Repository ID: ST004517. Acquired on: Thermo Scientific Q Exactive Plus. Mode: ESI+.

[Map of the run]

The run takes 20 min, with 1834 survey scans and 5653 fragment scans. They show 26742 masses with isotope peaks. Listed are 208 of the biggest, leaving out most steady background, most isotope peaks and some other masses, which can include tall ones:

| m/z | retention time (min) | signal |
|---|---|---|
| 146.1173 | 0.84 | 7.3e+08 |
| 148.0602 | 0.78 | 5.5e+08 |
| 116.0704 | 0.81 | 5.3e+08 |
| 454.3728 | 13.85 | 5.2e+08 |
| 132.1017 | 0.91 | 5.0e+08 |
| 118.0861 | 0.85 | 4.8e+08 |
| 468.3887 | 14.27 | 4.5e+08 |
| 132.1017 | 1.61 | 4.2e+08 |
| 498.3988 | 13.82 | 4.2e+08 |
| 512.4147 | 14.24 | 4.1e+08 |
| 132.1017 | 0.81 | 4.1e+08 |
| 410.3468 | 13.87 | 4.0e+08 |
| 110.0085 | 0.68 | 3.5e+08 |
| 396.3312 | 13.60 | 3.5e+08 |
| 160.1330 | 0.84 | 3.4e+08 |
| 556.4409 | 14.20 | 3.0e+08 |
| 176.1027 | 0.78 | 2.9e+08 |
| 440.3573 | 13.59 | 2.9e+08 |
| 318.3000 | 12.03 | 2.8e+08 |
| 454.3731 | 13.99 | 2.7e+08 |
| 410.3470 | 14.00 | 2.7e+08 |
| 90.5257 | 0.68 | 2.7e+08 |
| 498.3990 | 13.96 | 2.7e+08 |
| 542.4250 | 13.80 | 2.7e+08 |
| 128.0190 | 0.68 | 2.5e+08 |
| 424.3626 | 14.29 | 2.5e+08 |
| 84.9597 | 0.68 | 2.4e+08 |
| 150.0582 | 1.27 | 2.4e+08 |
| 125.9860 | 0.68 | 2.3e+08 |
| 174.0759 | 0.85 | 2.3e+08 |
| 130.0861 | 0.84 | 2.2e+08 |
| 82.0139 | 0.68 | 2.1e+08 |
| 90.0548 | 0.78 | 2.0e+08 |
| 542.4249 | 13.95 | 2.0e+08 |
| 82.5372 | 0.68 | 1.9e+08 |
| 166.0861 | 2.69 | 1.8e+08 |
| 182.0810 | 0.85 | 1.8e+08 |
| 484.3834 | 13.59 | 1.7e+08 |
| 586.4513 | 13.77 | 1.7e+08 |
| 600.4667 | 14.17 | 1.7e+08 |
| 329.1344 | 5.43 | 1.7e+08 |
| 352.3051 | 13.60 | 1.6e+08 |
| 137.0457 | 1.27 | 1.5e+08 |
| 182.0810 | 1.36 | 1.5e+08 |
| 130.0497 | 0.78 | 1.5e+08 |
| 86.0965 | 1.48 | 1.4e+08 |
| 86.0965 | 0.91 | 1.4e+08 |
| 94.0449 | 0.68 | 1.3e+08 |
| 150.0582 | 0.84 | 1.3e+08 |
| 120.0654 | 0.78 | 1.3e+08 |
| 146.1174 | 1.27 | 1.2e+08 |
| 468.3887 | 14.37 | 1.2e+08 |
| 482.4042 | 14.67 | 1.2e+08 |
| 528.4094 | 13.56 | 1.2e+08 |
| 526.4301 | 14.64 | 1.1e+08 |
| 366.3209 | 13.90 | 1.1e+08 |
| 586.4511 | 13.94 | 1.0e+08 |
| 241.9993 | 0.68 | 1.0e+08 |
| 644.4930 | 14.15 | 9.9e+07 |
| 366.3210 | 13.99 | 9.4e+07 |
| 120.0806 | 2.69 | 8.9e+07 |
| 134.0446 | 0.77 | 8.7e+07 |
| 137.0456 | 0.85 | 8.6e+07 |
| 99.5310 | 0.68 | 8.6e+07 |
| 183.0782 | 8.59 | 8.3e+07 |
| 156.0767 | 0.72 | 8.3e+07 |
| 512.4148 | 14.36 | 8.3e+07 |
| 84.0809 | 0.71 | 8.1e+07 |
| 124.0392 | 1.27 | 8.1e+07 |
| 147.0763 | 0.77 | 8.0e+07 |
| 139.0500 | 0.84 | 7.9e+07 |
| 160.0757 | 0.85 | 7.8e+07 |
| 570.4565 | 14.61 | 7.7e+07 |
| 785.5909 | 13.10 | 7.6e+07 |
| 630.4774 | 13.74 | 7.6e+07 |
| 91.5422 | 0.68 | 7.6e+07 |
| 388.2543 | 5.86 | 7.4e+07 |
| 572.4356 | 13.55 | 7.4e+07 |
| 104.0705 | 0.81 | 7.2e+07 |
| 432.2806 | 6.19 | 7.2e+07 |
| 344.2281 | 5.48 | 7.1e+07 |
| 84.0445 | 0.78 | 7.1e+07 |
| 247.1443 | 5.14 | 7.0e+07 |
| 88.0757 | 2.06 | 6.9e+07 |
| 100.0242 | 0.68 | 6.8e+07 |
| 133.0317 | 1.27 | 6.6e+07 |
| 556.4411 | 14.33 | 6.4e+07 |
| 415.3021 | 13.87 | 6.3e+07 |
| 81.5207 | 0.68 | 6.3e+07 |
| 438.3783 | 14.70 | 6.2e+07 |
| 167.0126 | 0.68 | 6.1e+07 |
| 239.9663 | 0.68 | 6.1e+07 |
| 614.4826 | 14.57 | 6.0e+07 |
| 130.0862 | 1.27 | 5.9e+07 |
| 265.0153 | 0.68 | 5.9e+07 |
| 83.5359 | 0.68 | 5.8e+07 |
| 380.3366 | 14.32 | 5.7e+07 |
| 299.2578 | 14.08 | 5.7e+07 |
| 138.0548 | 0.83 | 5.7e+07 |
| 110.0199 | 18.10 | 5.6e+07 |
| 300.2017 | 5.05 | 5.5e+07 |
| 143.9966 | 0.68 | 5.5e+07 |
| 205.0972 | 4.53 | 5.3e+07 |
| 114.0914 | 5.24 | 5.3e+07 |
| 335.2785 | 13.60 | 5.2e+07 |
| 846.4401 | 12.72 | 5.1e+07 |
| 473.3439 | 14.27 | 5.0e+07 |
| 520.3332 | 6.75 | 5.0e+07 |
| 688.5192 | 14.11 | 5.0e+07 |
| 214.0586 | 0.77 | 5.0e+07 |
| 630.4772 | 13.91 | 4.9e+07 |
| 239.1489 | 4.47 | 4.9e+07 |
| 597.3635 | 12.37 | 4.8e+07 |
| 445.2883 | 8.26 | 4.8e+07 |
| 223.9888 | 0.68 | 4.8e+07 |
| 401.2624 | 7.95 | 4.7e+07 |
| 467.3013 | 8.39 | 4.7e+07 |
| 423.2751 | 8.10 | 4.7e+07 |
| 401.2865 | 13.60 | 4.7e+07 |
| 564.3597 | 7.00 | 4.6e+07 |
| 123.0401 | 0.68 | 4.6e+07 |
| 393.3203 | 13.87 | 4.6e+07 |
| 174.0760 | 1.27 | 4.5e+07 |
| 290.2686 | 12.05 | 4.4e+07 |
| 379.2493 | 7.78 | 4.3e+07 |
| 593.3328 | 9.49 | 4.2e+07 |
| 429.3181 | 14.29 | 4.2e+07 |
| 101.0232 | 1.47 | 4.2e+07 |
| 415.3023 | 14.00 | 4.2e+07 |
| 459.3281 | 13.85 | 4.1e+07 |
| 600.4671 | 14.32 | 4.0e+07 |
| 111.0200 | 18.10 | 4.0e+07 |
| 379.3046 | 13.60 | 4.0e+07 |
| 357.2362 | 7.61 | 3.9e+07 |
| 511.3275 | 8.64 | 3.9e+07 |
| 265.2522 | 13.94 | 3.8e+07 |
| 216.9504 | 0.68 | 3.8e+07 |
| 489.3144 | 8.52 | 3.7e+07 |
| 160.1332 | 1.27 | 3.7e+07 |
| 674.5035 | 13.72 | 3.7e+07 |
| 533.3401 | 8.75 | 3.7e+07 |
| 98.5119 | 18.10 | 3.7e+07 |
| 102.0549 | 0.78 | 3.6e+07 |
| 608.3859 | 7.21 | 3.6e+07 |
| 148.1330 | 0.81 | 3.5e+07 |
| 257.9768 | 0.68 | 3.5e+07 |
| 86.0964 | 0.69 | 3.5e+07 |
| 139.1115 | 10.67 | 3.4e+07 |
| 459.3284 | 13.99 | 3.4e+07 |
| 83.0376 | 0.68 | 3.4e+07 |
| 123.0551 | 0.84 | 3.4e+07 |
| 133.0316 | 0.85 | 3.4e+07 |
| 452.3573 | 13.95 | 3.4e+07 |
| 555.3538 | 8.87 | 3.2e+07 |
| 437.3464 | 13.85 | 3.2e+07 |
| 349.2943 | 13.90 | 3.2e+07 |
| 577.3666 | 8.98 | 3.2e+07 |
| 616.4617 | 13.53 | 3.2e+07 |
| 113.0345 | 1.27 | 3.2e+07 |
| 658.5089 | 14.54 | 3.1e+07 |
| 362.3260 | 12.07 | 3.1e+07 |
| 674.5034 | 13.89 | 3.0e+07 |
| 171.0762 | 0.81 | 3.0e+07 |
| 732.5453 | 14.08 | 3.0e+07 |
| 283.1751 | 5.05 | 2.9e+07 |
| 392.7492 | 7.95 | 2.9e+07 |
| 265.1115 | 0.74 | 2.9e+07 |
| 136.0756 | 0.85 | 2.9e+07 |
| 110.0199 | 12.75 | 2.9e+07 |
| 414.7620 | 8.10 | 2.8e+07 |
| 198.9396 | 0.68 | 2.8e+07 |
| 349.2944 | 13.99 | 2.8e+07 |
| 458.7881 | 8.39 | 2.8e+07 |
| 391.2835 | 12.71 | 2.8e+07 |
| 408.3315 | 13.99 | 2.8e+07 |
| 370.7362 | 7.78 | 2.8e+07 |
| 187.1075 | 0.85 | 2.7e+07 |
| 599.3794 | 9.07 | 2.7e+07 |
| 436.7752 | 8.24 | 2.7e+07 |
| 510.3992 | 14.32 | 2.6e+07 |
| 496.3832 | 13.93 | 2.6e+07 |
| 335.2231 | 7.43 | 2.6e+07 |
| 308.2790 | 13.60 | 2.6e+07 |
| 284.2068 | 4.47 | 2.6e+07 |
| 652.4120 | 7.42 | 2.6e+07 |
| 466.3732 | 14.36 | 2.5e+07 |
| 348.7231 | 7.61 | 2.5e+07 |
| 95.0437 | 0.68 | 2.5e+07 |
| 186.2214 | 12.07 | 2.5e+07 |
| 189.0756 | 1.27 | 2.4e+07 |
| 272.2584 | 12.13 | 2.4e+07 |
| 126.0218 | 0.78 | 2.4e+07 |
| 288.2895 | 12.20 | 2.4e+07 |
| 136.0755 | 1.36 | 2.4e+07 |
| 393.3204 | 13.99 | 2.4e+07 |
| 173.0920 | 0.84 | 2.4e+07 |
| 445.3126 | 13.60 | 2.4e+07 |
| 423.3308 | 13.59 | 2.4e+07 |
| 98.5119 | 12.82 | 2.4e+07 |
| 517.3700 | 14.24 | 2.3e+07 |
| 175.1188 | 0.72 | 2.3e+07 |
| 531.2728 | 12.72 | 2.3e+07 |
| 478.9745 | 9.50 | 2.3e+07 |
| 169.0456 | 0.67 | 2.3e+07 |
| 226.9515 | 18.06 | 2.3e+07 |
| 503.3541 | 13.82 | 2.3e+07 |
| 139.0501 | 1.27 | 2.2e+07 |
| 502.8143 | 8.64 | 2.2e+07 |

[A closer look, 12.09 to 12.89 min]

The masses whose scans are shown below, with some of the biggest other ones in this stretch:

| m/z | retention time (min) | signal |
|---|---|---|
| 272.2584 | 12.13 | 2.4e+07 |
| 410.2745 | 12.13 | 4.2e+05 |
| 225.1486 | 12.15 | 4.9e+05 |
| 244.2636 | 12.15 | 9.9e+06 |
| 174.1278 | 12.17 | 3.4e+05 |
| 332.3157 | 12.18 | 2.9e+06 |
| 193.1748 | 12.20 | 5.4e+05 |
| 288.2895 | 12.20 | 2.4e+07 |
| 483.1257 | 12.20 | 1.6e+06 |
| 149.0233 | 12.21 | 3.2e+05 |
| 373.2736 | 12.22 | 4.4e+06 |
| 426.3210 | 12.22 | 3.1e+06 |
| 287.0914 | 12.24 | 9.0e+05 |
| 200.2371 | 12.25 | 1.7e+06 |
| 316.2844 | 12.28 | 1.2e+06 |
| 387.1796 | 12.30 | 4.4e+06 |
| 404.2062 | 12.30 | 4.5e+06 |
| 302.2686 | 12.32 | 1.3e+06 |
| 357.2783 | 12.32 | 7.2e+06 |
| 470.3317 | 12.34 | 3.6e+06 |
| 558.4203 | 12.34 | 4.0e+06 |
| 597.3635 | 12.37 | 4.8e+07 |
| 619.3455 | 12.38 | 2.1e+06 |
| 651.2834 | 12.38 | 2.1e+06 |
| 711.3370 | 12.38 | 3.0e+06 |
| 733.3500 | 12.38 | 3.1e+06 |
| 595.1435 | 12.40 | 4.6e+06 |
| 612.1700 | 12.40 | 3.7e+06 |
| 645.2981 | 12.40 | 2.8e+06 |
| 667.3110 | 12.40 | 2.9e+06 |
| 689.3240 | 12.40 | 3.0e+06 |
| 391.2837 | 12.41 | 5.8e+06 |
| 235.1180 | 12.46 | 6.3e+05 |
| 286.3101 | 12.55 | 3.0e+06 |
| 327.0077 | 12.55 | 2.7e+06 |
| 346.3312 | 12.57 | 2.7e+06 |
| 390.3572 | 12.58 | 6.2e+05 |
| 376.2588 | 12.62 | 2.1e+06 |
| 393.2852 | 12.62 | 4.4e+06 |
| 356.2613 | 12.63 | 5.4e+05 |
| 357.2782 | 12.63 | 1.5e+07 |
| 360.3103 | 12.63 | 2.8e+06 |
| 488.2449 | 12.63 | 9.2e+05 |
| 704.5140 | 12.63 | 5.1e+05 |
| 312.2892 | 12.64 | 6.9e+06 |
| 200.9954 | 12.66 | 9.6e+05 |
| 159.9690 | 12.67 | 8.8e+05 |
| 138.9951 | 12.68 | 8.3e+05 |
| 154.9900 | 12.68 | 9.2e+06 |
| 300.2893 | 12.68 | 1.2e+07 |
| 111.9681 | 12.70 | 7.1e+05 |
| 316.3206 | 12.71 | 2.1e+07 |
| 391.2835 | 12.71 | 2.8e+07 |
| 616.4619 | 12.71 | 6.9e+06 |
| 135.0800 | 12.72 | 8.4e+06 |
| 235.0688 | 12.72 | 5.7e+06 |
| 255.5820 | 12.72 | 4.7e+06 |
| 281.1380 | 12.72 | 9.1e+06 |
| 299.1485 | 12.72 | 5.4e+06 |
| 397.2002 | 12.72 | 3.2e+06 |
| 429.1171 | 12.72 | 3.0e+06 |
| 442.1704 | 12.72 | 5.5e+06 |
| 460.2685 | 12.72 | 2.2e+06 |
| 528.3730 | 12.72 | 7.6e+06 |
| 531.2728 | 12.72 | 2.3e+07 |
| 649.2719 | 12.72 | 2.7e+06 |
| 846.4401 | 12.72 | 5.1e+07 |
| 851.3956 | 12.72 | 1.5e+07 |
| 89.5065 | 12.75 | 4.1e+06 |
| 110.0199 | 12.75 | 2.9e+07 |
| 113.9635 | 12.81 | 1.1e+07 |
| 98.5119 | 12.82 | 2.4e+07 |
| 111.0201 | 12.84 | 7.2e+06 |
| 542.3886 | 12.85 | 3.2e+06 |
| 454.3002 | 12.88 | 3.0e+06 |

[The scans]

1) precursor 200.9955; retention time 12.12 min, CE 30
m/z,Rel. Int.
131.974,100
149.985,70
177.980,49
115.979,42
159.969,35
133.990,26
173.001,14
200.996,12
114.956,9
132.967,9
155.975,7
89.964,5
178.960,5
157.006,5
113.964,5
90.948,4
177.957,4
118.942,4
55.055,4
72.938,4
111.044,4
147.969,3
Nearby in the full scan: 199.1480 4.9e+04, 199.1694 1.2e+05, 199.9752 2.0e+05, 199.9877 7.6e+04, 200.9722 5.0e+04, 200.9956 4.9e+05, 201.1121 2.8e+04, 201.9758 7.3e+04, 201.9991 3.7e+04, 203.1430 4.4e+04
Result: Likely inorganic or metal-containing ion. (p = 0.80)

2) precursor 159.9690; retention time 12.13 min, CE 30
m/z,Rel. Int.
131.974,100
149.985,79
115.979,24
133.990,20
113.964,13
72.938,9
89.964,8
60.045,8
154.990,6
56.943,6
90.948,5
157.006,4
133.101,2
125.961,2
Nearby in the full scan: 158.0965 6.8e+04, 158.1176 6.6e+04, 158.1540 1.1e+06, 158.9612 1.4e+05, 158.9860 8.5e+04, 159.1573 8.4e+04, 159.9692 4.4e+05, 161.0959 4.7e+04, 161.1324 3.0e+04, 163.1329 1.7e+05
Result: Likely inorganic or metal-containing ion. (p = 0.80)

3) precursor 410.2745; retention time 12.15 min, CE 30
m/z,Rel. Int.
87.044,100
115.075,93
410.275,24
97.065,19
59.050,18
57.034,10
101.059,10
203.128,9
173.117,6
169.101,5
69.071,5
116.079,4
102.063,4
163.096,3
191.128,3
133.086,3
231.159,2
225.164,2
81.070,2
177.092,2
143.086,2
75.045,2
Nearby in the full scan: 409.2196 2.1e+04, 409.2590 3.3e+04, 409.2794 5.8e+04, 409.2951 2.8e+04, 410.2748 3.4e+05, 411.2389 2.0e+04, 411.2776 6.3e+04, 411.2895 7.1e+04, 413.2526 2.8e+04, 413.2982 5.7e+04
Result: C19H40NO8+; most likely C19H36O8 as [M+NH4]+. No structure assigned. (p = 0.70).
Peak formulas, by exact mass:
m/z 57.034 C3H5O+
m/z 59.050 C3H7O+
m/z 69.071 C5H9+
m/z 87.044 C4H7O2+
m/z 97.065 C6H9O+
m/z 101.059 C5H9O2+
m/z 115.075 C6H11O2+
m/z 169.101 C13H13+
m/z 173.117 C9H17O3+
m/z 203.128 C10H19O4+
m/z 410.275 C19H40NO8+ (precursor)

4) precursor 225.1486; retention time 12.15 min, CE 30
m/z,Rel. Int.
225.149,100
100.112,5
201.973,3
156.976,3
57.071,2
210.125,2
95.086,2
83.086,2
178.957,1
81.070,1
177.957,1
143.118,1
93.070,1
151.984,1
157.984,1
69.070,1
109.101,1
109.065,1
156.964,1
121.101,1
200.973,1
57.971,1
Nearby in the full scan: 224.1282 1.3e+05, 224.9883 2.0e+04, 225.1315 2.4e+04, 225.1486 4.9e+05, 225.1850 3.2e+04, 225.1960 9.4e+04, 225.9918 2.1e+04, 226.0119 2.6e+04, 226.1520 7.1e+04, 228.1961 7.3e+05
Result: C13H21O3+; most likely C13H20O3 as [M+H]+. No structure assigned.

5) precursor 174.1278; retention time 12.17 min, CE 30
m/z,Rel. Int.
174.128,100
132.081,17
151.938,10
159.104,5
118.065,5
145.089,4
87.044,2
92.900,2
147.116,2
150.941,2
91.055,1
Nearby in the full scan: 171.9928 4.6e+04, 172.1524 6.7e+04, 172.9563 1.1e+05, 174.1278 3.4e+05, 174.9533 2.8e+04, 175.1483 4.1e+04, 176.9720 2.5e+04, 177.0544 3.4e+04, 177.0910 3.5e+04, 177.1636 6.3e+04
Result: [M+H]+ of C12H15N; a weak lead is 2,2,4-Trimethyl-1,2-dihydroquinoline, CC1=CC(C)(C)Nc2ccccc21 or something close to it. (p = 0.60).
Chance of each structure for C12H15N [M+H]+:
2,2,4-Trimethyl-1,2-dihydroquinoline, CC1=CC(C)(C)Nc2ccccc21 (40%)
not listed (60%)
Peak formulas, by exact mass:
m/z 91.055 C7H7+ loss of C5H9N
m/z 118.065 C8H8N+ loss of C4H8
m/z 132.081 C9H10N+ loss of C3H6
m/z 145.089 C10H11N+•
m/z 147.116 C11H15+ loss of HCN
m/z 159.104 C11H13N+•
m/z 174.128 C12H16N+ (precursor)

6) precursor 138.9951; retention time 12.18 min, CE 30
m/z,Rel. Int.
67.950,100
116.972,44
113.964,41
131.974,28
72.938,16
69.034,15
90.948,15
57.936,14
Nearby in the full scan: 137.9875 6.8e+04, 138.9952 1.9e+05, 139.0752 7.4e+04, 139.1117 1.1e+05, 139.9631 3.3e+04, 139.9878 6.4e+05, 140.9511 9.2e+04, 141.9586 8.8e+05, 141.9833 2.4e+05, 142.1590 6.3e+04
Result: Likely inorganic or metal-containing ion. (p = 0.65) The spectrum may be mixed.

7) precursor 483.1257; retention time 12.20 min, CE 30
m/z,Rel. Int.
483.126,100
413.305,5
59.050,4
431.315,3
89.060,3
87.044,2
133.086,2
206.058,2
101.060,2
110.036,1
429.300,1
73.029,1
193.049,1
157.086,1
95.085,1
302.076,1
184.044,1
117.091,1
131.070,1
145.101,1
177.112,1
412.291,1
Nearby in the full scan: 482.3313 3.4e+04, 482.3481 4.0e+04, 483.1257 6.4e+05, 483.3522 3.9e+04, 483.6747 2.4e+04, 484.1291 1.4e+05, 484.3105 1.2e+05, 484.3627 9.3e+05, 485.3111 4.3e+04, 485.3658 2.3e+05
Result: C23H24NaO10+; most likely C23H24O10 as [M+Na]+. No structure assigned. (p = 0.92). Class: Carboxylic acids and derivatives. Another ion of the same compound would help confirm this.
Peak formulas, by exact mass:
m/z 59.050 C3H7O+
m/z 73.029 C3H5O2+
m/z 87.044 C4H7O2+
m/z 89.060 C4H9O2+
m/z 95.085 C7H11+
m/z 101.060 C5H9O2+
m/z 110.036 C6H6O2+•
m/z 117.091 C6H13O2+
m/z 131.070 C6H11O3+
m/z 145.101 C11H13+
m/z 157.086 C8H13O3+
m/z 177.112 C8H17O4+
m/z 193.049 C10H9O4+
m/z 206.058 C11H10O4+•
m/z 302.076 C14H15NaO6+•
m/z 483.126 C23H24NaO10+ (precursor)

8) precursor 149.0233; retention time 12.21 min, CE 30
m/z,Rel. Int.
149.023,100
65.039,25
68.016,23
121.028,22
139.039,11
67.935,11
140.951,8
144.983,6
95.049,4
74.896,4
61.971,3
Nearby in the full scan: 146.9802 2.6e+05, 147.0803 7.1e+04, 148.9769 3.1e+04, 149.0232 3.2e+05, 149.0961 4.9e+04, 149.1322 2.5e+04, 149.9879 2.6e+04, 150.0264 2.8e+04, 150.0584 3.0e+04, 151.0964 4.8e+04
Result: The ion is C8H5O3+.

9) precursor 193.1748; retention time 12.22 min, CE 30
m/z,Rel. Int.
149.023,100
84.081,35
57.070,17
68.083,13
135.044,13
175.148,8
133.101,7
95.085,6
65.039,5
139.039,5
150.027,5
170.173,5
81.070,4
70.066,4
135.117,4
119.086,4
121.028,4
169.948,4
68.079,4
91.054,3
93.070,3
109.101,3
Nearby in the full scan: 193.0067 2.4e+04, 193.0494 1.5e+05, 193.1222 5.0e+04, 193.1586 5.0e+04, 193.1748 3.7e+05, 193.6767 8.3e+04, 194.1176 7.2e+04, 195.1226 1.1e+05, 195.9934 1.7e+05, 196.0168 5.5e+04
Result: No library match. Formula: undetermined. The spectrum may be mixed.

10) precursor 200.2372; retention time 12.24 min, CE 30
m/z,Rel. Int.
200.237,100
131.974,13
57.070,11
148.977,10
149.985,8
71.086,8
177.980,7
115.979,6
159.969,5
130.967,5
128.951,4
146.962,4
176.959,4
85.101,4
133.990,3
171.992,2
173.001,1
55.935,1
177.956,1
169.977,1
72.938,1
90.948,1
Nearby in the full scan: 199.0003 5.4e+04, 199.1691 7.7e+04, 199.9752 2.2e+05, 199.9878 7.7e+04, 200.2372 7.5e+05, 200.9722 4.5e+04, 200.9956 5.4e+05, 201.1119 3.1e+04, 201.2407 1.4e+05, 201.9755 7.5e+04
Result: The ion is C13H30N+.

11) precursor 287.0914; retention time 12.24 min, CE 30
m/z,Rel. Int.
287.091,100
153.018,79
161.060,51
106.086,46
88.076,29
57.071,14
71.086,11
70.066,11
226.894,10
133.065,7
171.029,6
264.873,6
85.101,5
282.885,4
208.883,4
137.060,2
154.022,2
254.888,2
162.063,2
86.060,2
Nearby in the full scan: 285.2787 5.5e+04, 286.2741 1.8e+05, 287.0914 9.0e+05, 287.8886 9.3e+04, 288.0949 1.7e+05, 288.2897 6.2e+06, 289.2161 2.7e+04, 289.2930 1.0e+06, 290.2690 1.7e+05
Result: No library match. Formula: undetermined. Low-mass fragments fit 106.086 C4H12NO2+, 88.076 C4H10NO+, 85.101 C6H13+, 71.086 C5H11+, 70.066 C4H8N+, 57.071 C4H9+.

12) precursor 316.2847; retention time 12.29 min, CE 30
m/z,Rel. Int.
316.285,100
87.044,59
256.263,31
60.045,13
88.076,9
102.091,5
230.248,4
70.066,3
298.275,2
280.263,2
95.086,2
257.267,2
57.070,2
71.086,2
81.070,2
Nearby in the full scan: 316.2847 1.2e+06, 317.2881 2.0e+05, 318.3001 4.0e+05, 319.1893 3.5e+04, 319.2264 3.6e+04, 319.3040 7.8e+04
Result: [M+H]+ of C18H37NO3; a weak lead is 2-[dodecyl(2-hydroxyethyl)amino]ethyl acetate, CCCCCCCCCCCCN(CCO)CCOC(C)=O or something close to it. (p = 0.57).
Peak formulas, by exact mass:
m/z 60.045 C2H6NO+
m/z 70.066 C4H8N+
m/z 87.044 C4H7O2+
m/z 88.076 C4H10NO+
m/z 102.091 C5H12NO+
m/z 230.248 C14H32NO+ loss of C4H6O2
m/z 256.263 C16H34NO+ loss of C2H4O2
m/z 316.285 C18H38NO3+ (precursor)

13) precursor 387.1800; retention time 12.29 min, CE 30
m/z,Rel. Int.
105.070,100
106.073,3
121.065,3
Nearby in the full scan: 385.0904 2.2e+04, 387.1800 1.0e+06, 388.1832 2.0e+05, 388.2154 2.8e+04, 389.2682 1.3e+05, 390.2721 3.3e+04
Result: Tentatively Cc1ccc(C2OC3COC(c4ccc(C)cc4)OC3C(C(O)CO)O2)cc1 (C22H26O6, [M+H]+). (p = 0.59).
Chance of each structure for C22H26O6 [M+H]+:
Cc1ccc(C2OC3COC(c4ccc(C)cc4)OC3C(C(O)CO)O2)cc1 (59%)
not listed (41%)
Peak formulas, by exact mass:
m/z 105.070 C8H9+

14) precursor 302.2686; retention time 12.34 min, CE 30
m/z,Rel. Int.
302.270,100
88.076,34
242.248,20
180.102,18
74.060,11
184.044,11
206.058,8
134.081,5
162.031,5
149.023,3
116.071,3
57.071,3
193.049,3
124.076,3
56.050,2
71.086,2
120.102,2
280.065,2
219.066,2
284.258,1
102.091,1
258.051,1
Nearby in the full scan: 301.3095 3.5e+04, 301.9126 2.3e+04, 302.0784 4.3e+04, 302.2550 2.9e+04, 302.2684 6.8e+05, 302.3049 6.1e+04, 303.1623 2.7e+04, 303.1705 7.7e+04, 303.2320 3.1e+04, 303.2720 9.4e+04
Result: C17H36NO3+; most likely C17H35NO3 as [M+H]+. No structure assigned. (p = 0.83).
Chance of each structure for C17H35NO3 [M+H]+:
3-[dodecyl(2-hydroxyethyl)amino]propanoic acid, CCCCCCCCCCCCN(CCO)CCC(=O)O (42%)
not listed (58%)
Peak formulas, by exact mass:
m/z 56.050 C3H6N+
m/z 57.071 C4H9+
m/z 71.086 C5H11+
m/z 74.060 C3H8NO+
m/z 88.076 C4H10NO+
m/z 102.091 C5H12NO+
m/z 116.071 C5H10NO2+
m/z 120.102 C5H14NO2+
m/z 124.076 C7H10NO+
m/z 134.081 C5H12NO3+
m/z 242.248 C15H32NO+ loss of C2H4O2
m/z 284.258 C17H34NO2+ loss of H2O
m/z 302.270 C17H36NO3+ (precursor)

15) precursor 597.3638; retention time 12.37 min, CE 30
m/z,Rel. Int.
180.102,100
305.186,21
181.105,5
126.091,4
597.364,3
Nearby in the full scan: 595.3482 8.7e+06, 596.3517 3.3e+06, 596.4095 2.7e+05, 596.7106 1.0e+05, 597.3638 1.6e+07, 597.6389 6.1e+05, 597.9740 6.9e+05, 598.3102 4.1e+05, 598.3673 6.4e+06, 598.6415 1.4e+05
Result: Likely Stercobilinogen, CCC1C(=O)NC(Cc2[nH]c(Cc3[nH]c(CC4NC(=O)C(C)C4CC)c(C)c3CCC(=O)O)c(CCC(=O)O)c2C)C1C (C33H48N4O6, [M+H]+). (p = 0.76).
Chance of each structure for C33H48N4O6 [M+H]+:
Stercobilinogen, CCC1C(=O)NC(Cc2[nH]c(Cc3[nH]c(CC4NC(=O)C(C)C4CC)c(C)c3CCC(=O)O)c(CCC(=O)O)c2C)C1C (76%)
not listed (24%)
Peak formulas, by exact mass:
m/z 180.102 C10H14NO2+
m/z 305.186 C17H25N2O3+
m/z 597.364 C33H49N4O6+ (precursor)

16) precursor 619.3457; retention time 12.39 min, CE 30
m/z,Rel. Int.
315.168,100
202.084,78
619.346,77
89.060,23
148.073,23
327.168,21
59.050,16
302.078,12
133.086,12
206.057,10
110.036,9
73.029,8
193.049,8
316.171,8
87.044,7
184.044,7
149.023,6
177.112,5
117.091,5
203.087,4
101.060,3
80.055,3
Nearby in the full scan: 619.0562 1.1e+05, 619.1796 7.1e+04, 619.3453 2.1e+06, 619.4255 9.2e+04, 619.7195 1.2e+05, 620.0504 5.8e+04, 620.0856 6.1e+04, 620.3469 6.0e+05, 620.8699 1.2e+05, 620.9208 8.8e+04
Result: Elutes with scan 15, and together they fit one molecule, C33H48N4O6, as [M+H]+ there and [M+Na]+ here. Tentatively Stercobilinogen, CCC1C(=O)NC(Cc2[nH]c(Cc3[nH]c(CC4NC(=O)C(C)C4CC)c(C)c3CCC(=O)O)c(CCC(=O)O)c2C)C1C (C33H48N4O6, [M+Na]+). (p = 0.70).
Chance of each structure for C33H48N4O6 [M+Na]+:
Stercobilinogen, CCC1C(=O)NC(Cc2[nH]c(Cc3[nH]c(CC4NC(=O)C(C)C4CC)c(C)c3CCC(=O)O)c(CCC(=O)O)c2C)C1C (70%)
not listed (30%)
Peak formulas, by exact mass:
m/z 59.050 C3H7O+
m/z 73.029 C3H5O2+
m/z 87.044 C4H7O2+
m/z 117.091 C6H13O2+
m/z 148.073 C7H11NNaO+
m/z 149.023 C8H5O3+
m/z 202.084 C10H13NNaO2+
m/z 206.057 C12H9NNaO+
m/z 619.346 C33H48N4NaO6+ (precursor)

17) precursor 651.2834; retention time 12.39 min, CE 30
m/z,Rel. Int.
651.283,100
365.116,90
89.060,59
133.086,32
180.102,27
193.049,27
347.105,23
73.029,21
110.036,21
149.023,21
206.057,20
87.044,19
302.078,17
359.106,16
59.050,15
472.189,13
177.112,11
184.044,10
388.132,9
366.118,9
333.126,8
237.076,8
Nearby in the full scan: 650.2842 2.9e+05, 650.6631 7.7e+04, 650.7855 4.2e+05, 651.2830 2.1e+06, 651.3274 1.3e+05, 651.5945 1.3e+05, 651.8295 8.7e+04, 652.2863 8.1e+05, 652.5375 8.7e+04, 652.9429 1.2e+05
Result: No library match. Formula: undetermined. Low-mass fragments fit 89.060 C4H9O2+, 87.044 C4H7O2+, 73.029 C3H5O2+, 59.050 C3H7O+. Often a marker: 89.060 (polyethylene glycol unit); isomers are possible.

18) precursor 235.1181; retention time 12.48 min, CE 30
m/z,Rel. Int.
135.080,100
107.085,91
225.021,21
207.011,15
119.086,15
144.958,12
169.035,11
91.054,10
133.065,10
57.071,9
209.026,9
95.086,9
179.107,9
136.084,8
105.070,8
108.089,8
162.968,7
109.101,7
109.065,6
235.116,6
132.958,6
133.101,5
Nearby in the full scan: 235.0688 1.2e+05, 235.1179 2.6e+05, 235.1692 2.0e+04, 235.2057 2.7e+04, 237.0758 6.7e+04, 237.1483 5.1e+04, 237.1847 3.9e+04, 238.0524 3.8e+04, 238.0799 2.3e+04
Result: Tentative composition C10H19O6+. (p = 0.74).
Peak formulas, by exact mass:
m/z 57.071 C4H9+
m/z 91.054 C7H7+
m/z 95.086 C7H11+
m/z 105.070 C8H9+
m/z 107.085 C8H11+
m/z 109.065 C7H9O+
m/z 109.101 C8H13+
m/z 119.086 C9H11+
m/z 133.065 C9H9O+
m/z 135.080 C9H11O+
m/z 235.116 C10H19O6+ (precursor)

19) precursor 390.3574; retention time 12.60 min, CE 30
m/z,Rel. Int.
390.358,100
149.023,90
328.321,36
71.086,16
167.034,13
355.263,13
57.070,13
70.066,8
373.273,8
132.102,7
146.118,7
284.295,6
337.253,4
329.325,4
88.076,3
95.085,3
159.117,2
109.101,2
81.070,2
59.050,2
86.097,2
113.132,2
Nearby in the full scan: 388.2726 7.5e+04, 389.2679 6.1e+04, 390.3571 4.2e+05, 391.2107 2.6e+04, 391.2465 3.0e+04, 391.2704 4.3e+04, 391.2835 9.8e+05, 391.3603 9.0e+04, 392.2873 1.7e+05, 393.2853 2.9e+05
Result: The ion is C22H48NO4+.

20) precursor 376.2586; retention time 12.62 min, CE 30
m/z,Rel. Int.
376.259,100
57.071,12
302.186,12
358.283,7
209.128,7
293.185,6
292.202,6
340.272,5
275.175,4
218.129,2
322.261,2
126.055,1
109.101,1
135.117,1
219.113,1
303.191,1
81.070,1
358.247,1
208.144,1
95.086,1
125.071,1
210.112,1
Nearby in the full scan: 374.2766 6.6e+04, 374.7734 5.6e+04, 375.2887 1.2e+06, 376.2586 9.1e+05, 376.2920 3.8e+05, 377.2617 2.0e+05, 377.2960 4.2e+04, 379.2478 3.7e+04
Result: Likely CC(C)(C)C(=O)Nc1cc(NC(=O)C(C)(C)C)cc(NC(=O)C(C)(C)C)c1 (C21H33N3O3, [M+H]+). (p = 0.72). Class: Benzene and substituted derivatives.
Chance of each structure for C21H33N3O3 [M+H]+:
CC(C)(C)C(=O)Nc1cc(NC(=O)C(C)(C)C)cc(NC(=O)C(C)(C)C)c1 (72%)
not listed (28%)
Peak formulas, by exact mass:
m/z 57.071 C4H9+
m/z 81.070 C6H9+
m/z 95.086 C7H11+
m/z 109.101 C8H13+
m/z 125.071 C6H9N2O+
m/z 126.055 C6H8NO2+
m/z 135.117 C10H15+
m/z 208.144 C11H18N3O+
m/z 209.128 C11H17N2O2+
m/z 210.112 C11H16NO3+
m/z 218.129 C12H16N3O+
m/z 219.113 C12H15N2O2+
m/z 275.175 C16H23N2O2+
m/z 292.202 C16H26N3O2+ loss of C5H8O
m/z 293.185 C16H25N2O3+ loss of C5H9N
m/z 302.186 C17H24N3O2+ loss of C4H10O
m/z 322.261 C19H34N2O2+•
m/z 358.247 C21H32N3O2+ loss of H2O
m/z 376.259 C21H34N3O3+ (precursor)

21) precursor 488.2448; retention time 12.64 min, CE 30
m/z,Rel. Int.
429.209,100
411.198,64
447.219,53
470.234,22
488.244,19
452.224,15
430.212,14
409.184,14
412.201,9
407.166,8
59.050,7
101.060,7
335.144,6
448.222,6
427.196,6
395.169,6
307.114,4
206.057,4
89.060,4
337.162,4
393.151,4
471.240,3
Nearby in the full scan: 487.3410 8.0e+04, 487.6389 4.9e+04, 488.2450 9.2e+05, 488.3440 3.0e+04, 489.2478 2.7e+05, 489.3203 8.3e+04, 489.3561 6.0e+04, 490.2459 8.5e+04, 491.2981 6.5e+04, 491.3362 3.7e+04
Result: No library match. Formula: undetermined. Precursor loses H2O to 470.234, 2 H2O to 452.224. Low-mass fragments fit 101.060 C5H9O2+, 59.050 C3H7O+.

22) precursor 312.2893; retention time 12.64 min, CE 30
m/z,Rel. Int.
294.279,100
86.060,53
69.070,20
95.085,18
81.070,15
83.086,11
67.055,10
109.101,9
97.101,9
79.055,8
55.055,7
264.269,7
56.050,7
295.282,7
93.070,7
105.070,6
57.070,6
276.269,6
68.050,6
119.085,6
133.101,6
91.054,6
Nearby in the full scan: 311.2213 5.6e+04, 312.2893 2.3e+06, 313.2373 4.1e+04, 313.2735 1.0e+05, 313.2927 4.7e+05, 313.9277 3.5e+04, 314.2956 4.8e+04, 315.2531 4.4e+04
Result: Tentatively the lipid SPB 19:2;O2 (C19H37NO2, [M+H]+). (p = 0.88).
Peak formulas, by exact mass:
m/z 55.055 C4H7+
m/z 56.050 C3H6N+
m/z 57.070 C4H9+
m/z 67.055 C5H7+
m/z 68.050 C4H6N+
m/z 69.070 C5H9+
m/z 79.055 C6H7+
m/z 81.070 C6H9+
m/z 83.086 C6H11+
m/z 86.060 C4H8NO+
m/z 91.054 C7H7+
m/z 93.070 C7H9+
m/z 95.085 C7H11+
m/z 97.101 C7H13+
m/z 105.070 C8H9+
m/z 109.101 C8H13+
m/z 119.085 C9H11+
m/z 264.269 C18H34N+ loss of CH4O2
m/z 276.269 C19H34N+ loss of 2 H2O
m/z 294.279 C19H36NO+ loss of H2O

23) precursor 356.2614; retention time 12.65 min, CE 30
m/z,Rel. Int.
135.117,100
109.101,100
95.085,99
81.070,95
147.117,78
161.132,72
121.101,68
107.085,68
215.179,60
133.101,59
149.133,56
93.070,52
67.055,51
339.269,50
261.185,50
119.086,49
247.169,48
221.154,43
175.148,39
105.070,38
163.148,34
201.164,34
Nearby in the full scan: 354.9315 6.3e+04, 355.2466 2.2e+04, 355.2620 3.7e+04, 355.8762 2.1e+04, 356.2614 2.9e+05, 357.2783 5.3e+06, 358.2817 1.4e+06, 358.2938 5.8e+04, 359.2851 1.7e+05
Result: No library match. Ranked ion formulas (unconfirmed): C20H38NO2S+ 0.86. The first would be C20H37NO2S as [M+H]+. If C20H38NO2S+: fragments: 221.154 C14H21O2+, 175.148 C13H19+, 163.148 C12H19+, 161.132 C12H17+, 149.133 C11H17+, 147.117 C11H15+, 135.117 C10H15+, 121.101 C9H13+, 119.086 C9H11+, 109.101 C8H13+, 107.085 C8H11+, 105.070 C8H9+, 95.085 C7H11+, 93.070 C7H9+, 81.070 C6H9+, 67.055 C5H7+.

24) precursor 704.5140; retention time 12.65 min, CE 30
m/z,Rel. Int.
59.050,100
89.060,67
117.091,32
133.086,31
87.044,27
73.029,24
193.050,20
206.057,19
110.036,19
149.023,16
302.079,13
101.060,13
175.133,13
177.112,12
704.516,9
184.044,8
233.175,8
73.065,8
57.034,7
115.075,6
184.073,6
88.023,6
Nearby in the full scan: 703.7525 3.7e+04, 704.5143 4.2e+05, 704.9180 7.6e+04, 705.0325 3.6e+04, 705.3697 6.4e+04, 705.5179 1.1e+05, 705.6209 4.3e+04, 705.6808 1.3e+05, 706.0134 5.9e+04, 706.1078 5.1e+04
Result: Tentative composition C34H74NO13+. This spectrum alone may not be enough to confirm it. (p = 0.79).
Chance of each structure for C34H70O13 [M+NH4]+:
CCCCCCCCCCOCCOCCOCCOCCOCCOCCOCCOCCOCCOCCOCCOCCO (38%)
not listed (62%)
Peak formulas, by exact mass:
m/z 57.034 C3H5O+
m/z 59.050 C3H7O+
m/z 73.029 C3H5O2+
m/z 73.065 C4H9O+
m/z 87.044 C4H7O2+
m/z 89.060 C4H9O2+
m/z 101.060 C5H9O2+
m/z 110.036 C6H6O2+•
m/z 115.075 C6H11O2+
m/z 117.091 C6H13O2+
m/z 149.023 C8H5O3+
m/z 175.133 C9H19O3+
m/z 177.112 C8H17O4+
m/z 184.044 C4H10NO7+
m/z 193.050 C10H9O4+
m/z 206.057 C11H10O4+•
m/z 233.175 C12H25O4+
m/z 704.516 C34H74NO13+ (precursor)

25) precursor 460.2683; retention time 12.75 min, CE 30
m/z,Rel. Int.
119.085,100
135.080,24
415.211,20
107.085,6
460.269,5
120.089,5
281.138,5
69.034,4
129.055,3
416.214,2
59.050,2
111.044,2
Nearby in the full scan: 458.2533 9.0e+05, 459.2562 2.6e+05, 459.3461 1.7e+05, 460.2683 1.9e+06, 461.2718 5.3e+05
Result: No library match. Ranked ion formulas (unconfirmed): C26H38NO6+ 0.66. If C26H38NO6+: assigned product ions: 415.211 C24H31O6+, 281.138 C15H21O5+, 135.080 C9H11O+, 119.085 C9H11+, 107.085 C8H11+. Precursor loses C2H7N to 415.211.

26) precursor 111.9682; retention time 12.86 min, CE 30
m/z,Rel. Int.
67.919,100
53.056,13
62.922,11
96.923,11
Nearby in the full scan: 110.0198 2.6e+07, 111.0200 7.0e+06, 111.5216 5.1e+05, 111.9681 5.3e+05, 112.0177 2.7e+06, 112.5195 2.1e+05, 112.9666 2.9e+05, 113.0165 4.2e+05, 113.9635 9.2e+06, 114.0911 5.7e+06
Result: Likely inorganic or metal-containing ion. (p = 0.65) The spectrum may be mixed.

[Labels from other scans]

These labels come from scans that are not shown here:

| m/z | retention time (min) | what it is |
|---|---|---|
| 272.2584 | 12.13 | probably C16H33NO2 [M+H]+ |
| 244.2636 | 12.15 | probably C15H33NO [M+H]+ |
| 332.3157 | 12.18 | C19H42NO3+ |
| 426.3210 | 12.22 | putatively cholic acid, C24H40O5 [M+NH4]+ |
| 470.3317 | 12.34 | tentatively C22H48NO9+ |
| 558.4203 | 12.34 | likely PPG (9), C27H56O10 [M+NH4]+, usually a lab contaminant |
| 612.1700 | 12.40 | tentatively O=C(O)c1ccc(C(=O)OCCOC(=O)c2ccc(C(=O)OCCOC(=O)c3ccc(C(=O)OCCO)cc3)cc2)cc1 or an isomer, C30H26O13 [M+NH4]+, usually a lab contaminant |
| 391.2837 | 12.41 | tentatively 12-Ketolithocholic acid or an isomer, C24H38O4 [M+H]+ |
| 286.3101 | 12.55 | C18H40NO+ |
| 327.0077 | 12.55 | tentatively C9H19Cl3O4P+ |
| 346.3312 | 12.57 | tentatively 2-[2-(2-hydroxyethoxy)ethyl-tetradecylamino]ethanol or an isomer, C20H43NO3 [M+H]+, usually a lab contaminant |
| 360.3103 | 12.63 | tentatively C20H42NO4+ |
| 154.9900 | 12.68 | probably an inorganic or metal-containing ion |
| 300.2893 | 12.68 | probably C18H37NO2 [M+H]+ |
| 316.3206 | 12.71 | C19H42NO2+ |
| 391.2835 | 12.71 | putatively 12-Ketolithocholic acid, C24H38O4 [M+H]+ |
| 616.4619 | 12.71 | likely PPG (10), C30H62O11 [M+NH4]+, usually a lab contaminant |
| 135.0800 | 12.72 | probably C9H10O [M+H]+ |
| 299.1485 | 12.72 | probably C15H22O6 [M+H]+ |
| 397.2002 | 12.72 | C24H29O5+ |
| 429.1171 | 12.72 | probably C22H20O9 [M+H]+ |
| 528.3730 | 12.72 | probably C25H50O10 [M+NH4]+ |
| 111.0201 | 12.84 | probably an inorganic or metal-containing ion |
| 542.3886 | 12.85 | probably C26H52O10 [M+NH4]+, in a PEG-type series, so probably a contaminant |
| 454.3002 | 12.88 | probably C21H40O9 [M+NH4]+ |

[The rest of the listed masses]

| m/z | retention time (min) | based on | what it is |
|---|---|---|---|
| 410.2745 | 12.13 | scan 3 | probably C19H36O8 [M+NH4]+ |
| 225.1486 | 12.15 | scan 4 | probably C13H20O3 [M+H]+ |
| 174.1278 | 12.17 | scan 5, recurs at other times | tentatively 2,2,4-Trimethyl-1,2-dihydroquinoline or an isomer, C12H15N [M+H]+, usually a lab contaminant (perhaps background, or a peak's tail) |
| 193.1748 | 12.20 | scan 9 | not assigned |
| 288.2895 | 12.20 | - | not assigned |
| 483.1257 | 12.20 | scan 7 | probably C23H24O10 [M+Na]+ |
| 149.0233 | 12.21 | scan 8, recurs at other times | probably C8H5O3+ (perhaps background, or a peak's tail) |
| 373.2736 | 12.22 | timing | probably [M+H-2H2O]+ of the molecule that gives 426.3210 (putatively cholic acid) |
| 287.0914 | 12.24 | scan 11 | not assigned |
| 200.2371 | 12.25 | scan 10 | probably C13H30N+ |
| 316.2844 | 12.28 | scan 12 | tentatively 2-[dodecyl(2-hydroxyethyl)amino]ethyl acetate or an isomer, C18H37NO3 [M+H]+, usually a lab contaminant |
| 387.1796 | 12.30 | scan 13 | tentatively Cc1ccc(C2OC3COC(c4ccc(C)cc4)OC3C(C(O)CO)O2)cc1, C22H26O6 [M+H]+ |
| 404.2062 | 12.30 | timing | probably [M+NH4]+ of the molecule that gives 387.1796 (C22H26O6) |
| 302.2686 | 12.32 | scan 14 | probably C17H35NO3 [M+H]+ |
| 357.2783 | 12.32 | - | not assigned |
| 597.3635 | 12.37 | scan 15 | likely Stercobilinogen, C33H48N4O6 [M+H]+ |
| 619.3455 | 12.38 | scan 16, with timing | probably [M+Na]+ of the molecule that gives 597.3635 (likely Stercobilinogen) |
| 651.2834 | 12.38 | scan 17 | not assigned |
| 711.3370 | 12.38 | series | likely an ethoxylated polymer, one of a series with steps of C2H4O |
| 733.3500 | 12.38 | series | likely an ethoxylated polymer, one of a series with steps of C2H4O |
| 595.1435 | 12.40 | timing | probably [M+H]+ of the molecule that gives 612.1700 (C30H26O13), usually a lab contaminant |
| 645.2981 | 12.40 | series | likely an ethoxylated polymer, one of a series with steps of C2H4O |
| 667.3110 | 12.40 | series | likely an ethoxylated polymer, one of a series with steps of C2H4O |
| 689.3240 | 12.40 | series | likely an ethoxylated polymer, one of a series with steps of C2H4O |
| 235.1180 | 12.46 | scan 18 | tentatively C10H19O6+ |
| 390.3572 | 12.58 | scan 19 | probably C22H48NO4+ |
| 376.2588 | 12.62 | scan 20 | likely CC(C)(C)C(=O)Nc1cc(NC(=O)C(C)(C)C)cc(NC(=O)C(C)(C)C)c1, C21H33N3O3 [M+H]+, usually a lab contaminant |
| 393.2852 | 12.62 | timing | probably [M+NH4]+ of the molecule that gives 376.2588 (C21H33N3O3), usually a lab contaminant |
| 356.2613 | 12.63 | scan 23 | not assigned |
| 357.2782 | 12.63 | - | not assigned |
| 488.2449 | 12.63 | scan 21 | not assigned |
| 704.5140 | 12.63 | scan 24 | tentatively C34H74NO13+ |
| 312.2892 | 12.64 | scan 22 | tentatively SPB 19:2;O2, C19H37NO2 [M+H]+ |
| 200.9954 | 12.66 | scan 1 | probably an inorganic or metal-containing ion |
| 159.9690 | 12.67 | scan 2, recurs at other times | probably an inorganic or metal-containing ion (perhaps background, or a peak's tail) |
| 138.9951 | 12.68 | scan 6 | probably an inorganic or metal-containing ion |
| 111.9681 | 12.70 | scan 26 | probably an inorganic or metal-containing ion |
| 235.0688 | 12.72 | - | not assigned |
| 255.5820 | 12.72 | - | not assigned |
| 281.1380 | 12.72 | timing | probably [M+H-H2O]+ of the molecule that gives 299.1485 (C15H22O6) |
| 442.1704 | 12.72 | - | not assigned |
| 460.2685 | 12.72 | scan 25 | not assigned |
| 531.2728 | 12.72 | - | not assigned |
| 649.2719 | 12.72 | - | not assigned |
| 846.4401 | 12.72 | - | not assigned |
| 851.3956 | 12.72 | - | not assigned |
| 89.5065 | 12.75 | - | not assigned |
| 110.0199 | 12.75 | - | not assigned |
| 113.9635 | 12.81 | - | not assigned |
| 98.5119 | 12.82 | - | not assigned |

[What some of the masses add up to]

- At 12.22 min, 2 masses probably come from one molecule, putatively cholic acid (C24H40O5): 426.3210 [M+NH4]+ and 373.2736 [M+H-2H2O]+.
- At 12.30 min, 2 masses probably come from one molecule, tentatively Cc1ccc(C2OC3COC(c4ccc(C)cc4)OC3C(C(O)CO)O2)cc1 (C22H26O6): 387.1796 [M+H]+ and 404.2062 [M+NH4]+.
- At 12.37 min, 2 masses probably come from one molecule, likely Stercobilinogen (C33H48N4O6): 597.3635 [M+H]+ and 619.3455 [M+Na]+.
- At 12.40 min, 2 masses probably come from one molecule, tentatively O=C(O)c1ccc(C(=O)OCCOC(=O)c2ccc(C(=O)OCCOC(=O)c3ccc(C(=O)OCCO)cc3)cc2)cc1 or an isomer (C30H26O13), usually a lab contaminant: 612.1700 [M+NH4]+ and 595.1435 [M+H]+.
- At 12.62 min, 2 masses probably come from one molecule, likely CC(C)(C)C(=O)Nc1cc(NC(=O)C(C)(C)C)cc(NC(=O)C(C)(C)C)c1 (C21H33N3O3), usually a lab contaminant: 376.2588 [M+H]+ and 393.2852 [M+NH4]+.
- At 12.72 min, 2 masses probably come from one molecule, C15H22O6: 299.1485 [M+H]+ and 281.1380 [M+H-H2O]+.